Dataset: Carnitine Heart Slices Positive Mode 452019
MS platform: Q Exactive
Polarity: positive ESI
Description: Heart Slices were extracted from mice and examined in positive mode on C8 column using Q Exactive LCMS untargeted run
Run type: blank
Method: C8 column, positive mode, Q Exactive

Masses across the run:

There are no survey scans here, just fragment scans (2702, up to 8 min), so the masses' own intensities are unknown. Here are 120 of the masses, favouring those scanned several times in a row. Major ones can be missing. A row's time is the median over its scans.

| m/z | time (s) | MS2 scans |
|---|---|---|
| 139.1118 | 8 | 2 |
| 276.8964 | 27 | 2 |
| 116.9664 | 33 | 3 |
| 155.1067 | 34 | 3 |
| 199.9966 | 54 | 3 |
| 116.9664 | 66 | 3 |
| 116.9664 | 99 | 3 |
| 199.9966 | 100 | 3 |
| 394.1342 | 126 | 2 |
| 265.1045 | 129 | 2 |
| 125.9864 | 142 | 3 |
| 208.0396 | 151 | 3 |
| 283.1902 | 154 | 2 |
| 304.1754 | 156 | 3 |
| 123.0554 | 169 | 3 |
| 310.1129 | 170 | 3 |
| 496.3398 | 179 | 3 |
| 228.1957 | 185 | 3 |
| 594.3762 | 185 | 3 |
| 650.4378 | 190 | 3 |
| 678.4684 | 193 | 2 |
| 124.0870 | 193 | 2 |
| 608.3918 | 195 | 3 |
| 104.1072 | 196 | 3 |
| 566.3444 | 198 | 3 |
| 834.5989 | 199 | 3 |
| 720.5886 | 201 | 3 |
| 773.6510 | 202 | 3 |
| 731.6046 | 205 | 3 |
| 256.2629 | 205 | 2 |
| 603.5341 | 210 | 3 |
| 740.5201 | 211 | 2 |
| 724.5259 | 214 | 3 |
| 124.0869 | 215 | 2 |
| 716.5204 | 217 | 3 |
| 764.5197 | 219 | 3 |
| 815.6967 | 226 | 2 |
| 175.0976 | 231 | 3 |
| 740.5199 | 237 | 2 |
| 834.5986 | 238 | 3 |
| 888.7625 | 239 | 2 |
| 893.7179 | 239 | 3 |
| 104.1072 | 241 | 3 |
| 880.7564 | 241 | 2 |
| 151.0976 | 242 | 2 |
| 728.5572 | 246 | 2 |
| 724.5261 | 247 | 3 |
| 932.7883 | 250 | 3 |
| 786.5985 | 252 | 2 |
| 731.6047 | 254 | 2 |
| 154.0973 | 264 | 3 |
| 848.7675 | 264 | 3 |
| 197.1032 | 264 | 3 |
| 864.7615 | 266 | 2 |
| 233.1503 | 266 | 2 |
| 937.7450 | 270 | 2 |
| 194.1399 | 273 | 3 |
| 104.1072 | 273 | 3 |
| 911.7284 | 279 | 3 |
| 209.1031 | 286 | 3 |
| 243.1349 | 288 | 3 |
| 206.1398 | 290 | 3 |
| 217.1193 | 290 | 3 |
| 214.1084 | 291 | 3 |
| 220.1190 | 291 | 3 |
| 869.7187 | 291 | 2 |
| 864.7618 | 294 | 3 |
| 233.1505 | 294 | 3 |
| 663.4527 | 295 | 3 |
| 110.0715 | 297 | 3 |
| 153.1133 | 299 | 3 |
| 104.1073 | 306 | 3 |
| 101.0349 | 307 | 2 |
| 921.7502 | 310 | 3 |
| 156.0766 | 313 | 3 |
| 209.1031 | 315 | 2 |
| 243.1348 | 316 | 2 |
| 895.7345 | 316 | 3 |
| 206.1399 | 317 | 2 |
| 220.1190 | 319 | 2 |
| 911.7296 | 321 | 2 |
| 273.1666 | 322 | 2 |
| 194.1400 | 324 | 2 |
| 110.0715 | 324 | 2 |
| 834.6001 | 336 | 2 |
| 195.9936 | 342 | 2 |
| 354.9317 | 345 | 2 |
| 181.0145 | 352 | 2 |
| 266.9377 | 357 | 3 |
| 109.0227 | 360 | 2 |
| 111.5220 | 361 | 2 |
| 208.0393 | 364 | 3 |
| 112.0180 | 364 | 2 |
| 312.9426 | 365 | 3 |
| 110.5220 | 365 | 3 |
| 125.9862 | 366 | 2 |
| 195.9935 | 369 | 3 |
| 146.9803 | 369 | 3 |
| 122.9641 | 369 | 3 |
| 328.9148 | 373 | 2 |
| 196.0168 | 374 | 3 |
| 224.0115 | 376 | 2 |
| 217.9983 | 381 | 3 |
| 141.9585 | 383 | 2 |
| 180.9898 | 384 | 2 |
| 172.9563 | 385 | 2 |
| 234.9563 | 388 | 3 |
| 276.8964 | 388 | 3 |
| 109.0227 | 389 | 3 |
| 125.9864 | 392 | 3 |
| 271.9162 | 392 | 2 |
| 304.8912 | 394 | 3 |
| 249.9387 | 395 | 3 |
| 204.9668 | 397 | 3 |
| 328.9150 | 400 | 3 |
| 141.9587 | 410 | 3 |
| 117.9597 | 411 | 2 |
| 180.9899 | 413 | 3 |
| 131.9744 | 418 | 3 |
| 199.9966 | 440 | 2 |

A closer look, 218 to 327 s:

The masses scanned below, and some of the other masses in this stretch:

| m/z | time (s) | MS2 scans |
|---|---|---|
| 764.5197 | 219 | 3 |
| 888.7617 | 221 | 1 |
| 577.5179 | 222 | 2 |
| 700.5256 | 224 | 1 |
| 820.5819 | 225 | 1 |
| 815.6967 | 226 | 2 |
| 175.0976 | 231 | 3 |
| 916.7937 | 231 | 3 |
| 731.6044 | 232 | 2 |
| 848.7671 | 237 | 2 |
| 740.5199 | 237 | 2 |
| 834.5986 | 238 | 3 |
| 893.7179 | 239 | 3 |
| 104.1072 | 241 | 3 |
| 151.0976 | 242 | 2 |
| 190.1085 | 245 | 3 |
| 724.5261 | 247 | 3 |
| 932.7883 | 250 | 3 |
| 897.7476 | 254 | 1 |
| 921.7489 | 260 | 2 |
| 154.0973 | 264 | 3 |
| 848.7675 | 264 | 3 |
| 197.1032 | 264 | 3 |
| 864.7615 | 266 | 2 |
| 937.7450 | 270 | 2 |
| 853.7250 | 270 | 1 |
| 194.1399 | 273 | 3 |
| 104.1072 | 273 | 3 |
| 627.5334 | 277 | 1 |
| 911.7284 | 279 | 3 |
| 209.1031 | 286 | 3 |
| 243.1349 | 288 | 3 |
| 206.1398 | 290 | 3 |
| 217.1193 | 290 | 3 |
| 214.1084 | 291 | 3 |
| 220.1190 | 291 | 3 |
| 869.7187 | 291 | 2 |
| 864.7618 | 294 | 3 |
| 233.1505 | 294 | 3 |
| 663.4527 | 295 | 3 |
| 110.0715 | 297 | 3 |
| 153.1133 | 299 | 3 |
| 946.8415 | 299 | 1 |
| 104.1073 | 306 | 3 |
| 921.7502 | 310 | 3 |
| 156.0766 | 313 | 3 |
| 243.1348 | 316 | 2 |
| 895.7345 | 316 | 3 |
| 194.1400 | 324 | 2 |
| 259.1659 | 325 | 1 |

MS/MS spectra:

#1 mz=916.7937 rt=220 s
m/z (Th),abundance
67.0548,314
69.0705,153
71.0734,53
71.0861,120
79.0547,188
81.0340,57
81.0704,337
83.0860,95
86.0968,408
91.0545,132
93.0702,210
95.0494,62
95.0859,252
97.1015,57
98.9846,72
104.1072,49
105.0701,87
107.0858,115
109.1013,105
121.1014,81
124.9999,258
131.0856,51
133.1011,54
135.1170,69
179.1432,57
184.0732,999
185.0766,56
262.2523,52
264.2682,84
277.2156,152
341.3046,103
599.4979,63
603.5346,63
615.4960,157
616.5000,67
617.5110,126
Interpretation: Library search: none. Formula: undetermined. By mass alone: 135.1170 C10H15+, 133.1011 C10H13+, 131.0856 C10H11+, 121.1014 C9H13+, 109.1013 C8H13+, 107.0858 C8H11+, 105.0701 C8H9+, 97.1015 C7H13+, 95.0859 C7H11+, 95.0494 C6H7O+, 93.0702 C7H9+, 91.0545 C7H7+, 86.0968 C5H12N+, 83.0860 C6H11+, 81.0704 C6H9+, 81.0340 C5H5O+, 79.0547 C6H7+, 71.0861 C5H11+, 69.0705 C5H9+, 67.0548 C5H7+.

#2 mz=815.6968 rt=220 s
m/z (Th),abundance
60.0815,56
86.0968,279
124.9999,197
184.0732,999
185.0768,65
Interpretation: sphingomyelin; SM 42:1;O2; C47H95N2O6P; [M+H]+.
Peak assignments:
- 184.0732 = C5H15NO4P+
- 124.9999 = C2H6O4P+
- 86.0968 = C5H12N+
- 60.0815 = C3H10N+

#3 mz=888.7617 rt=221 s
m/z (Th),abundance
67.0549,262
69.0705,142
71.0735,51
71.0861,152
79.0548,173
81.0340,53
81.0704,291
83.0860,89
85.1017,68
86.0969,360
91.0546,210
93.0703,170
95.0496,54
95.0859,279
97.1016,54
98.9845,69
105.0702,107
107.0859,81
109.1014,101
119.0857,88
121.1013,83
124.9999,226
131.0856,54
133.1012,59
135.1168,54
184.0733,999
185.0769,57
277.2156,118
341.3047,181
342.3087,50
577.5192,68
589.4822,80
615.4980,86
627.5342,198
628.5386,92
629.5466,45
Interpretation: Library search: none. Formula: undetermined. By mass alone: 135.1168 C10H15+, 133.1012 C10H13+, 131.0856 C10H11+, 121.1013 C9H13+, 119.0857 C9H11+, 109.1014 C8H13+, 107.0859 C8H11+, 105.0702 C8H9+, 97.1016 C7H13+, 95.0859 C7H11+, 95.0496 C6H7O+, 93.0703 C7H9+, 91.0546 C7H7+, 86.0969 C5H12N+, 85.1017 C6H13+, 83.0860 C6H11+, 81.0704 C6H9+, 81.0340 C5H5O+, 79.0548 C6H7+, 71.0861 C5H11+, 69.0705 C5H9+, 67.0549 C5H7+. Commonly read as 91.0546 (benzyl or tropylium), though other structures fit.

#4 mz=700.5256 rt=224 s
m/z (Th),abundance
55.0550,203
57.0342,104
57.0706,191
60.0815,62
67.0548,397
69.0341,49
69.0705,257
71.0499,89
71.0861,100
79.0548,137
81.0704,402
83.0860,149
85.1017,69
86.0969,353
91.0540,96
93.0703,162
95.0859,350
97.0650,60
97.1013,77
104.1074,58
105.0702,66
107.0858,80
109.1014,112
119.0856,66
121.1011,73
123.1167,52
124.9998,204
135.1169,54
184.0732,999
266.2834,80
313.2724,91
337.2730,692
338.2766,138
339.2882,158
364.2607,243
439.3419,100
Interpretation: Composition C39H75NO7P+; not identified further. Estimated probability 1.00. Likely class: Glycerophospholipids.
Peak assignments:
- 364.2607 = C18H39NO4P+
- 337.2730 = C21H37O3+
- 184.0732 = C5H15NO4P+
- 135.1169 = C10H15+
- 124.9998 = C2H6O4P+
- 123.1167 = C9H15+
- 121.1011 = C9H13+
- 119.0856 = C9H11+
- 109.1014 = C8H13+
- 107.0858 = C8H11+
- 105.0702 = C8H9+
- 104.1074 = C5H14NO+
- 97.1013 = C7H13+
- 97.0650 = C6H9O+
- 95.0859 = C7H11+
- 93.0703 = C7H9+
- 91.0540 = C7H7+
- 86.0969 = C5H12N+
- 85.1017 = C6H13+
- 83.0860 = C6H11+
- 81.0704 = C6H9+
- 79.0548 = C6H7+
- 71.0861 = C5H11+
- 71.0499 = C4H7O+
- 69.0705 = C5H9+
- 69.0341 = C4H5O+
- 67.0548 = C5H7+
- 60.0815 = C3H10N+
- 57.0706 = C4H9+
- 57.0342 = C3H5O+
- 55.0550 = C4H7+

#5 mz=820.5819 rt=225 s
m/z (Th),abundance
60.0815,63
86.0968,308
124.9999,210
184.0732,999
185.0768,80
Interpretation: Composition C47H83NO8P+; not identified further. Estimated probability 0.99. Likely class: Glycerophospholipids.
Peak assignments:
- 184.0732 = C5H15NO4P+
- 124.9999 = C2H6O4P+
- 86.0968 = C5H12N+
- 60.0815 = C3H10N+

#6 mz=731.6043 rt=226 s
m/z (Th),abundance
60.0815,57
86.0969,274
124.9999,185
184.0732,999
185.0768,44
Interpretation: SM 36:1;O2, C41H83N2O6P, [M+H]+; sphingomyelin by its class-specific fragments.
Peak assignments:
- 184.0732 = C5H15NO4P+
- 124.9999 = C2H6O4P+
- 86.0969 = C5H12N+
- 60.0815 = C3H10N+

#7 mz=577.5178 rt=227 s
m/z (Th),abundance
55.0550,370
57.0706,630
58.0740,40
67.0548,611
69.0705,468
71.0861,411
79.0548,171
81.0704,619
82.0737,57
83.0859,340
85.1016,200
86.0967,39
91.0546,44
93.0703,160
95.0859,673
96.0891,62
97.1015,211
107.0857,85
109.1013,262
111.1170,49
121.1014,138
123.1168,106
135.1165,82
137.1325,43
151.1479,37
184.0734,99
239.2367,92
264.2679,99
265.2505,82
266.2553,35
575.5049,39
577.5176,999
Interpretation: Composition C37H69O4+; not identified further. Estimated probability 1.00. Likely class: Glycerolipids.
Peak assignments:
- 577.5176 = C37H69O4+ (precursor)
- 239.2367 = C16H31O+
- 151.1479 = C11H19+
- 137.1325 = C10H17+
- 135.1165 = C10H15+
- 123.1168 = C9H15+
- 121.1014 = C9H13+
- 111.1170 = C8H15+
- 109.1013 = C8H13+
- 107.0857 = C8H11+
- 97.1015 = C7H13+
- 95.0859 = C7H11+
- 93.0703 = C7H9+
- 91.0546 = C7H7+
- 85.1016 = C6H13+
- 83.0859 = C6H11+
- 81.0704 = C6H9+
- 79.0548 = C6H7+
- 71.0861 = C5H11+
- 69.0705 = C5H9+
- 67.0548 = C5H7+
- 57.0706 = C4H9+
- 55.0550 = C4H7+

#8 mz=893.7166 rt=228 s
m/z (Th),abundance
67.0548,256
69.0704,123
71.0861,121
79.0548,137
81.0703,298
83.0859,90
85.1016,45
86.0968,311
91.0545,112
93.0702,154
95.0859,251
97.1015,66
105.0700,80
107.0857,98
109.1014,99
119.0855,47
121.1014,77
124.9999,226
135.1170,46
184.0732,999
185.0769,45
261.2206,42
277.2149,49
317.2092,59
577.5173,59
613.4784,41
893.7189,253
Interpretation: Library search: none. Formula: undetermined. By mass alone: 121.1014 C9H13+, 109.1014 C8H13+, 107.0857 C8H11+, 105.0700 C8H9+, 97.1015 C7H13+, 95.0859 C7H11+, 93.0702 C7H9+, 91.0545 C7H7+, 86.0968 C5H12N+, 83.0859 C6H11+, 81.0703 C6H9+, 79.0548 C6H7+, 71.0861 C5H11+, 69.0704 C5H9+, 67.0548 C5H7+.

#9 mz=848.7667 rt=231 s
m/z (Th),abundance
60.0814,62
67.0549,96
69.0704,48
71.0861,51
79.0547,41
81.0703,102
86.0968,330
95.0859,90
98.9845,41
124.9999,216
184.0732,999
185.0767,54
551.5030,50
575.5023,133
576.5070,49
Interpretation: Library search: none. Formula: undetermined. By mass alone: 95.0859 C7H11+, 86.0968 C5H12N+, 81.0703 C6H9+, 71.0861 C5H11+, 67.0549 C5H7+, 60.0814 C3H10N+.

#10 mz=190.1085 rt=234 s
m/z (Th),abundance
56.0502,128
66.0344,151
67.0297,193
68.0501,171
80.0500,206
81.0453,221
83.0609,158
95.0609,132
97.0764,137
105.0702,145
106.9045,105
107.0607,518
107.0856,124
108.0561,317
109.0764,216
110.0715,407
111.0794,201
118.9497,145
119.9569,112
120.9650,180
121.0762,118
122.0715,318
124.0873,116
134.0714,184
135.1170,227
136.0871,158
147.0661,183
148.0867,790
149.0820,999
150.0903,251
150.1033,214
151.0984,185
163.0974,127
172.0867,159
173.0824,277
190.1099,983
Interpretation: Composition C9H12N5+; not identified further. Estimated probability 0.97.
Peak assignments:
- 190.1099 = C9H12N5+ (precursor)
- 173.0824 = C9H9N4+ (loss of NH3)
- 163.0974 = C8H11N4+ (loss of HCN)
- 151.0984 = C7H11N4+ (loss of C2HN)
- 150.1033 = C8H12N3+ (loss of CN2)
- 149.0820 = C7H9N4+ (loss of C2H3N)
- 148.0867 = C8H10N3+ (loss of CH2N2)
- 147.0661 = C7H7N4+ (loss of C2H5N)
- 136.0871 = C7H10N3+ (loss of C2H2N2)
- 134.0714 = C7H8N3+ (loss of C2H4N2)
- 124.0873 = C6H10N3+ (loss of C3H2N2)
- 122.0715 = C6H8N3+ (loss of C3H4N2)
- 121.0762 = C7H9N2+ (loss of C2H3N3)
- 110.0715 = C5H8N3+ (loss of C4H4N2)
- 109.0764 = C6H9N2+ (loss of C3H3N3)
- 108.0561 = C5H6N3+ (loss of C4H6N2)
- 107.0607 = C6H7N2+ (loss of C3H5N3)
- 97.0764 = C5H9N2+ (loss of C4H3N3)
- 95.0609 = C5H7N2+ (loss of C4H5N3)
- 83.0609 = C4H7N2+
- 81.0453 = C4H5N2+
- 80.0500 = C5H6N+
- 68.0501 = C4H6N+
- 67.0297 = C3H3N2+
- 66.0344 = C4H4N+
- 56.0502 = C3H6N+

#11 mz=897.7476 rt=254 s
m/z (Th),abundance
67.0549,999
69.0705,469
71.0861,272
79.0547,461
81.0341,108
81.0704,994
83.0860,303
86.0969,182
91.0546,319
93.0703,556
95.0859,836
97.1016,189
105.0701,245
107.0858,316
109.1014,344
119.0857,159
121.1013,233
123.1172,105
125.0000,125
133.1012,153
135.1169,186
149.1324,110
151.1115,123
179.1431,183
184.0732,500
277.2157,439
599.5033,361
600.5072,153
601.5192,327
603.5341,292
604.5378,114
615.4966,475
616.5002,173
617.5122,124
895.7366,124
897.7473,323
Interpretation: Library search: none. Formula: undetermined. By mass alone: 149.1324 C11H17+, 135.1169 C10H15+, 133.1012 C10H13+, 123.1172 C9H15+, 121.1013 C9H13+, 119.0857 C9H11+, 109.1014 C8H13+, 107.0858 C8H11+, 105.0701 C8H9+, 97.1016 C7H13+, 95.0859 C7H11+, 93.0703 C7H9+, 91.0546 C7H7+, 86.0969 C5H12N+, 83.0860 C6H11+, 81.0704 C6H9+, 81.0341 C5H5O+, 79.0547 C6H7+, 71.0861 C5H11+, 69.0705 C5H9+, 67.0549 C5H7+. Commonly read as 91.0546 (benzyl or tropylium), though other structures fit.

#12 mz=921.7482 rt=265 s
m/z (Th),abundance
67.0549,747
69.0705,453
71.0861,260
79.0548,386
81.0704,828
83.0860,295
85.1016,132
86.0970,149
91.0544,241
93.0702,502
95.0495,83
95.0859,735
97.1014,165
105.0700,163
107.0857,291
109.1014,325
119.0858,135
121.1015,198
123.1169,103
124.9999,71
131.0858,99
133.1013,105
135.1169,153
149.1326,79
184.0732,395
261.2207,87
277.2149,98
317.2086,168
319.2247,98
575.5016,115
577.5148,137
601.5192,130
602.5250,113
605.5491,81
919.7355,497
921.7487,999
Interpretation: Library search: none. Formula: undetermined. By mass alone: 149.1326 C11H17+, 135.1169 C10H15+, 133.1013 C10H13+, 131.0858 C10H11+, 123.1169 C9H15+, 121.1015 C9H13+, 119.0858 C9H11+, 109.1014 C8H13+, 107.0857 C8H11+, 105.0700 C8H9+, 97.1014 C7H13+, 95.0859 C7H11+, 95.0495 C6H7O+, 93.0702 C7H9+, 91.0544 C7H7+, 86.0970 C5H12N+, 85.1016 C6H13+, 83.0860 C6H11+, 81.0704 C6H9+, 79.0548 C6H7+, 71.0861 C5H11+, 69.0705 C5H9+, 67.0549 C5H7+. Commonly read as 91.0544 (benzyl or tropylium), though other structures fit.

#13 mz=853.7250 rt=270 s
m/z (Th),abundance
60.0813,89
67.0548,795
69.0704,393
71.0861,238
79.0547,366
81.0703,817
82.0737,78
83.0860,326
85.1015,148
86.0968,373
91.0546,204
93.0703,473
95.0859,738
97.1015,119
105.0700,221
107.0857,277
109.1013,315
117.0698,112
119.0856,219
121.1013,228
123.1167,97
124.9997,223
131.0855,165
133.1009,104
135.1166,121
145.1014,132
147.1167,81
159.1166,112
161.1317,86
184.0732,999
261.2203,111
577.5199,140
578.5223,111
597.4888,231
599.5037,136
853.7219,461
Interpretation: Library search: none. Formula: undetermined. By mass alone: 159.1166 C12H15+, 147.1167 C11H15+, 145.1014 C11H13+, 135.1166 C10H15+, 133.1009 C10H13+, 131.0855 C10H11+, 123.1167 C9H15+, 121.1013 C9H13+, 119.0856 C9H11+, 117.0698 C9H9+, 109.1013 C8H13+, 107.0857 C8H11+, 105.0700 C8H9+, 97.1015 C7H13+, 95.0859 C7H11+, 93.0703 C7H9+, 91.0546 C7H7+, 86.0968 C5H12N+, 85.1015 C6H13+, 83.0860 C6H11+, 81.0703 C6H9+, 79.0547 C6H7+, 71.0861 C5H11+, 69.0704 C5H9+, 67.0548 C5H7+, 60.0813 C3H10N+. Commonly read as 91.0546 (benzyl or tropylium), though other structures fit.

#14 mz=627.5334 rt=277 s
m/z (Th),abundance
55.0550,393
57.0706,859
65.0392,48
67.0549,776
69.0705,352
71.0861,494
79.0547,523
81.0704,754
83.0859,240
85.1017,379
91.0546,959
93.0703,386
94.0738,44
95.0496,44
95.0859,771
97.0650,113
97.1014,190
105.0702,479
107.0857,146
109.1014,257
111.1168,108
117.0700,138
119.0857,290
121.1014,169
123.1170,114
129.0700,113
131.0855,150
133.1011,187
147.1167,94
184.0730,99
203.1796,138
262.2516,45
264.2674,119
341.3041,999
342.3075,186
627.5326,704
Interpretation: Best ion formula, uncertain: C41H71O4+. Estimated probability 0.51.
Peak assignments:
- 627.5326 = C41H71O4+ (precursor)
- 203.1796 = C15H23+
- 147.1167 = C11H15+
- 133.1011 = C10H13+
- 131.0855 = C10H11+
- 129.0700 = C10H9+
- 123.1170 = C9H15+
- 121.1014 = C9H13+
- 119.0857 = C9H11+
- 117.0700 = C9H9+
- 111.1168 = C8H15+
- 109.1014 = C8H13+
- 107.0857 = C8H11+
- 105.0702 = C8H9+
- 97.1014 = C7H13+
- 97.0650 = C6H9O+
- 95.0859 = C7H11+
- 95.0496 = C6H7O+
- 93.0703 = C7H9+
- 91.0546 = C7H7+
- 85.1017 = C6H13+
- 83.0859 = C6H11+
- 81.0704 = C6H9+
- 79.0547 = C6H7+
- 71.0861 = C5H11+
- 69.0705 = C5H9+
- 67.0549 = C5H7+
- 65.0392 = C5H5+
- 57.0706 = C4H9+
- 55.0550 = C4H7+

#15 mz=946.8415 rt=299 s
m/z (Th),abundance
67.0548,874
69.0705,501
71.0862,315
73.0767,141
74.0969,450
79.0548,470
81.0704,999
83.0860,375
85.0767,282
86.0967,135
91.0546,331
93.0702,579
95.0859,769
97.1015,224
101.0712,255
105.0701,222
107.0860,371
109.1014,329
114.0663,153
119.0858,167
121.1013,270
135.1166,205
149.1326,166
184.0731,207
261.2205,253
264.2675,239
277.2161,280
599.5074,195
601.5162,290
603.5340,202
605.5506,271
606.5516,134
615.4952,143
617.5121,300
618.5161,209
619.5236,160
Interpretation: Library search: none. Formula: undetermined. By mass alone: 149.1326 C11H17+, 135.1166 C10H15+, 121.1013 C9H13+, 119.0858 C9H11+, 114.0663 C4H8N3O+, 109.1014 C8H13+, 107.0860 C8H11+, 105.0701 C8H9+, 101.0712 C4H9N2O+, 97.1015 C7H13+, 95.0859 C7H11+, 93.0702 C7H9+, 91.0546 C7H7+, 86.0967 C5H12N+, 85.0767 C4H9N2+, 83.0860 C6H11+, 81.0704 C6H9+, 79.0548 C6H7+, 74.0969 C4H12N+, 73.0767 C3H9N2+, 71.0862 C5H11+, 69.0705 C5H9+, 67.0548 C5H7+. Commonly read as 91.0546 (benzyl or tropylium), though other structures fit.

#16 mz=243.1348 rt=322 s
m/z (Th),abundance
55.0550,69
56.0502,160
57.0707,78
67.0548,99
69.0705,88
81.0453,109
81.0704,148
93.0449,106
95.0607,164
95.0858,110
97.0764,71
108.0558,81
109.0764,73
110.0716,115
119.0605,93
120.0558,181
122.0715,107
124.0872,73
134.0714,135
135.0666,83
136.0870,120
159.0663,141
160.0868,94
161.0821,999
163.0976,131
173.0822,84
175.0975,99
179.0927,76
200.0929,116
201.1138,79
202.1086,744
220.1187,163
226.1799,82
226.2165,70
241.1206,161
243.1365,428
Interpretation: Composition C12H15N6+; not identified further. This ion alone may not settle the call. Estimated probability 0.97.
Peak assignments:
- 243.1365 = C12H15N6+ (precursor)
- 202.1086 = C10H12N5+ (loss of C2H3N)
- 201.1138 = C11H13N4+ (loss of CH2N2)
- 200.0929 = C10H10N5+ (loss of C2H5N)
- 175.0975 = C9H11N4+ (loss of C3H4N2)
- 173.0822 = C9H9N4+ (loss of C3H6N2)
- 163.0976 = C8H11N4+ (loss of C4H4N2)
- 161.0821 = C8H9N4+ (loss of C4H6N2)
- 160.0868 = C9H10N3+ (loss of C3H5N3)
- 159.0663 = C8H7N4+ (loss of C4H8N2)
- 136.0870 = C7H10N3+
- 135.0666 = C6H7N4+
- 134.0714 = C7H8N3+
- 124.0872 = C6H10N3+
- 122.0715 = C6H8N3+
- 120.0558 = C6H6N3+
- 119.0605 = C7H7N2+
- 110.0716 = C5H8N3+
- 109.0764 = C6H9N2+
- 108.0558 = C5H6N3+
- 97.0764 = C5H9N2+
- 95.0858 = C7H11+
- 95.0607 = C5H7N2+
- 93.0449 = C5H5N2+
- 81.0704 = C6H9+
- 81.0453 = C4H5N2+
- 69.0705 = C5H9+
- 67.0548 = C5H7+
- 57.0707 = C4H9+
- 56.0502 = C3H6N+
- 55.0550 = C4H7+

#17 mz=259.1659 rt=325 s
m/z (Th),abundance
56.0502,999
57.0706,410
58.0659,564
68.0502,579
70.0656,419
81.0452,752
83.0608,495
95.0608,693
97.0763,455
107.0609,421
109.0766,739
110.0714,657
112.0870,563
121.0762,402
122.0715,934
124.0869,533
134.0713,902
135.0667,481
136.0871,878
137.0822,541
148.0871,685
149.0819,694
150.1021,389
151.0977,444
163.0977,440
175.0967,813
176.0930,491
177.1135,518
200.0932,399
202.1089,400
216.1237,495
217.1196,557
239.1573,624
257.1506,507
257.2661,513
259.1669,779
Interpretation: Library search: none. Formula: undetermined. Neutral losses: C3H6 to 217.1196, C3H9N to 200.0932. By mass alone: 148.0871 C8H10N3+, 136.0871 C7H10N3+, 134.0713 C7H8N3+, 124.0869 C6H10N3+, 122.0715 C6H8N3+, 112.0870 C5H10N3+, 110.0714 C5H8N3+, 109.0766 C6H9N2+, 97.0763 C5H9N2+, 95.0608 C5H7N2+, 83.0608 C4H7N2+, 81.0452 C4H5N2+, 70.0656 C4H8N+, 68.0502 C4H6N+, 58.0659 C3H8N+, 57.0706 C4H9+, 56.0502 C3H6N+. Commonly read as 110.0714 (histidine immonium), 70.0656 (proline immonium), though other structures fit.

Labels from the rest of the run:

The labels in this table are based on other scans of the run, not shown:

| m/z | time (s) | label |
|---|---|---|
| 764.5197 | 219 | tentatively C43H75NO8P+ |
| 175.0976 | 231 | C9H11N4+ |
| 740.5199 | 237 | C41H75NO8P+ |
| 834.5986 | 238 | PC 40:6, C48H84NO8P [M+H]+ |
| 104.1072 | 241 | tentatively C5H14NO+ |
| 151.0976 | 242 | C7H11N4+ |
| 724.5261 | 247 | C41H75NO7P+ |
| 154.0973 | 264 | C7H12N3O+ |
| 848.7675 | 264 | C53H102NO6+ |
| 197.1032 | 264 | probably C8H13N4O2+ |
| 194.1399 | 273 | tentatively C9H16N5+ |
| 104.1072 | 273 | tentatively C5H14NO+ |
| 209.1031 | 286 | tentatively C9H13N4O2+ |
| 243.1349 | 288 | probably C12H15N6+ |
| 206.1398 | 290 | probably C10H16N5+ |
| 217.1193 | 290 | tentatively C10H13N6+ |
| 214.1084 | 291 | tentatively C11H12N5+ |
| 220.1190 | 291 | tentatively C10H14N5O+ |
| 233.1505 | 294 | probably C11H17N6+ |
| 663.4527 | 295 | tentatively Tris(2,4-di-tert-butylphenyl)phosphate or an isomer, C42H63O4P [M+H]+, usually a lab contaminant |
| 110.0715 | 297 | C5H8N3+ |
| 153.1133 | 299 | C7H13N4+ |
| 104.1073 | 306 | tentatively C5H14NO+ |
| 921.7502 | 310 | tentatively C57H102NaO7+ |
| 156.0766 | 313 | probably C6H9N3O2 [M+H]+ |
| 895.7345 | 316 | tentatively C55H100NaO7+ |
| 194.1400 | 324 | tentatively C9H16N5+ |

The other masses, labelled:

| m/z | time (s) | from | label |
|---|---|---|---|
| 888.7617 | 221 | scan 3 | not assigned |
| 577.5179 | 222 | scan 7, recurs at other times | C37H69O4+ (perhaps background, or a peak's tail) |
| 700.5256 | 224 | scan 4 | C39H75NO7P+ |
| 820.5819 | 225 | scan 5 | C47H83NO8P+ |
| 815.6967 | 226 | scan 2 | SM 42:1;O2, C47H95N2O6P [M+H]+ |
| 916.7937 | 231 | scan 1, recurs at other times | not assigned (perhaps background, or a peak's tail) |
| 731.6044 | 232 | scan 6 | SM 36:1;O2, C41H83N2O6P [M+H]+ |
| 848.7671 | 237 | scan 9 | not assigned |
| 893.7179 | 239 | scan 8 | not assigned |
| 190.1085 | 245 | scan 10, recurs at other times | C9H12N5+ (perhaps background, or a peak's tail) |
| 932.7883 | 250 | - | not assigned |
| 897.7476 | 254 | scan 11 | not assigned |
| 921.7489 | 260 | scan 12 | not assigned |
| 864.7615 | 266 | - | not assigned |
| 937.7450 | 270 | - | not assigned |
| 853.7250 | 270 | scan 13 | not assigned |
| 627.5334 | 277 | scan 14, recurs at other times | tentatively C41H71O4+ (perhaps background, or a peak's tail) |
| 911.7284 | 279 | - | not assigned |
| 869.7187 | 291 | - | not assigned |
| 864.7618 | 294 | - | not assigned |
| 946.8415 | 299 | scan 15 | not assigned |
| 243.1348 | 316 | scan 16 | probably C12H15N6+ |
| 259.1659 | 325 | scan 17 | not assigned |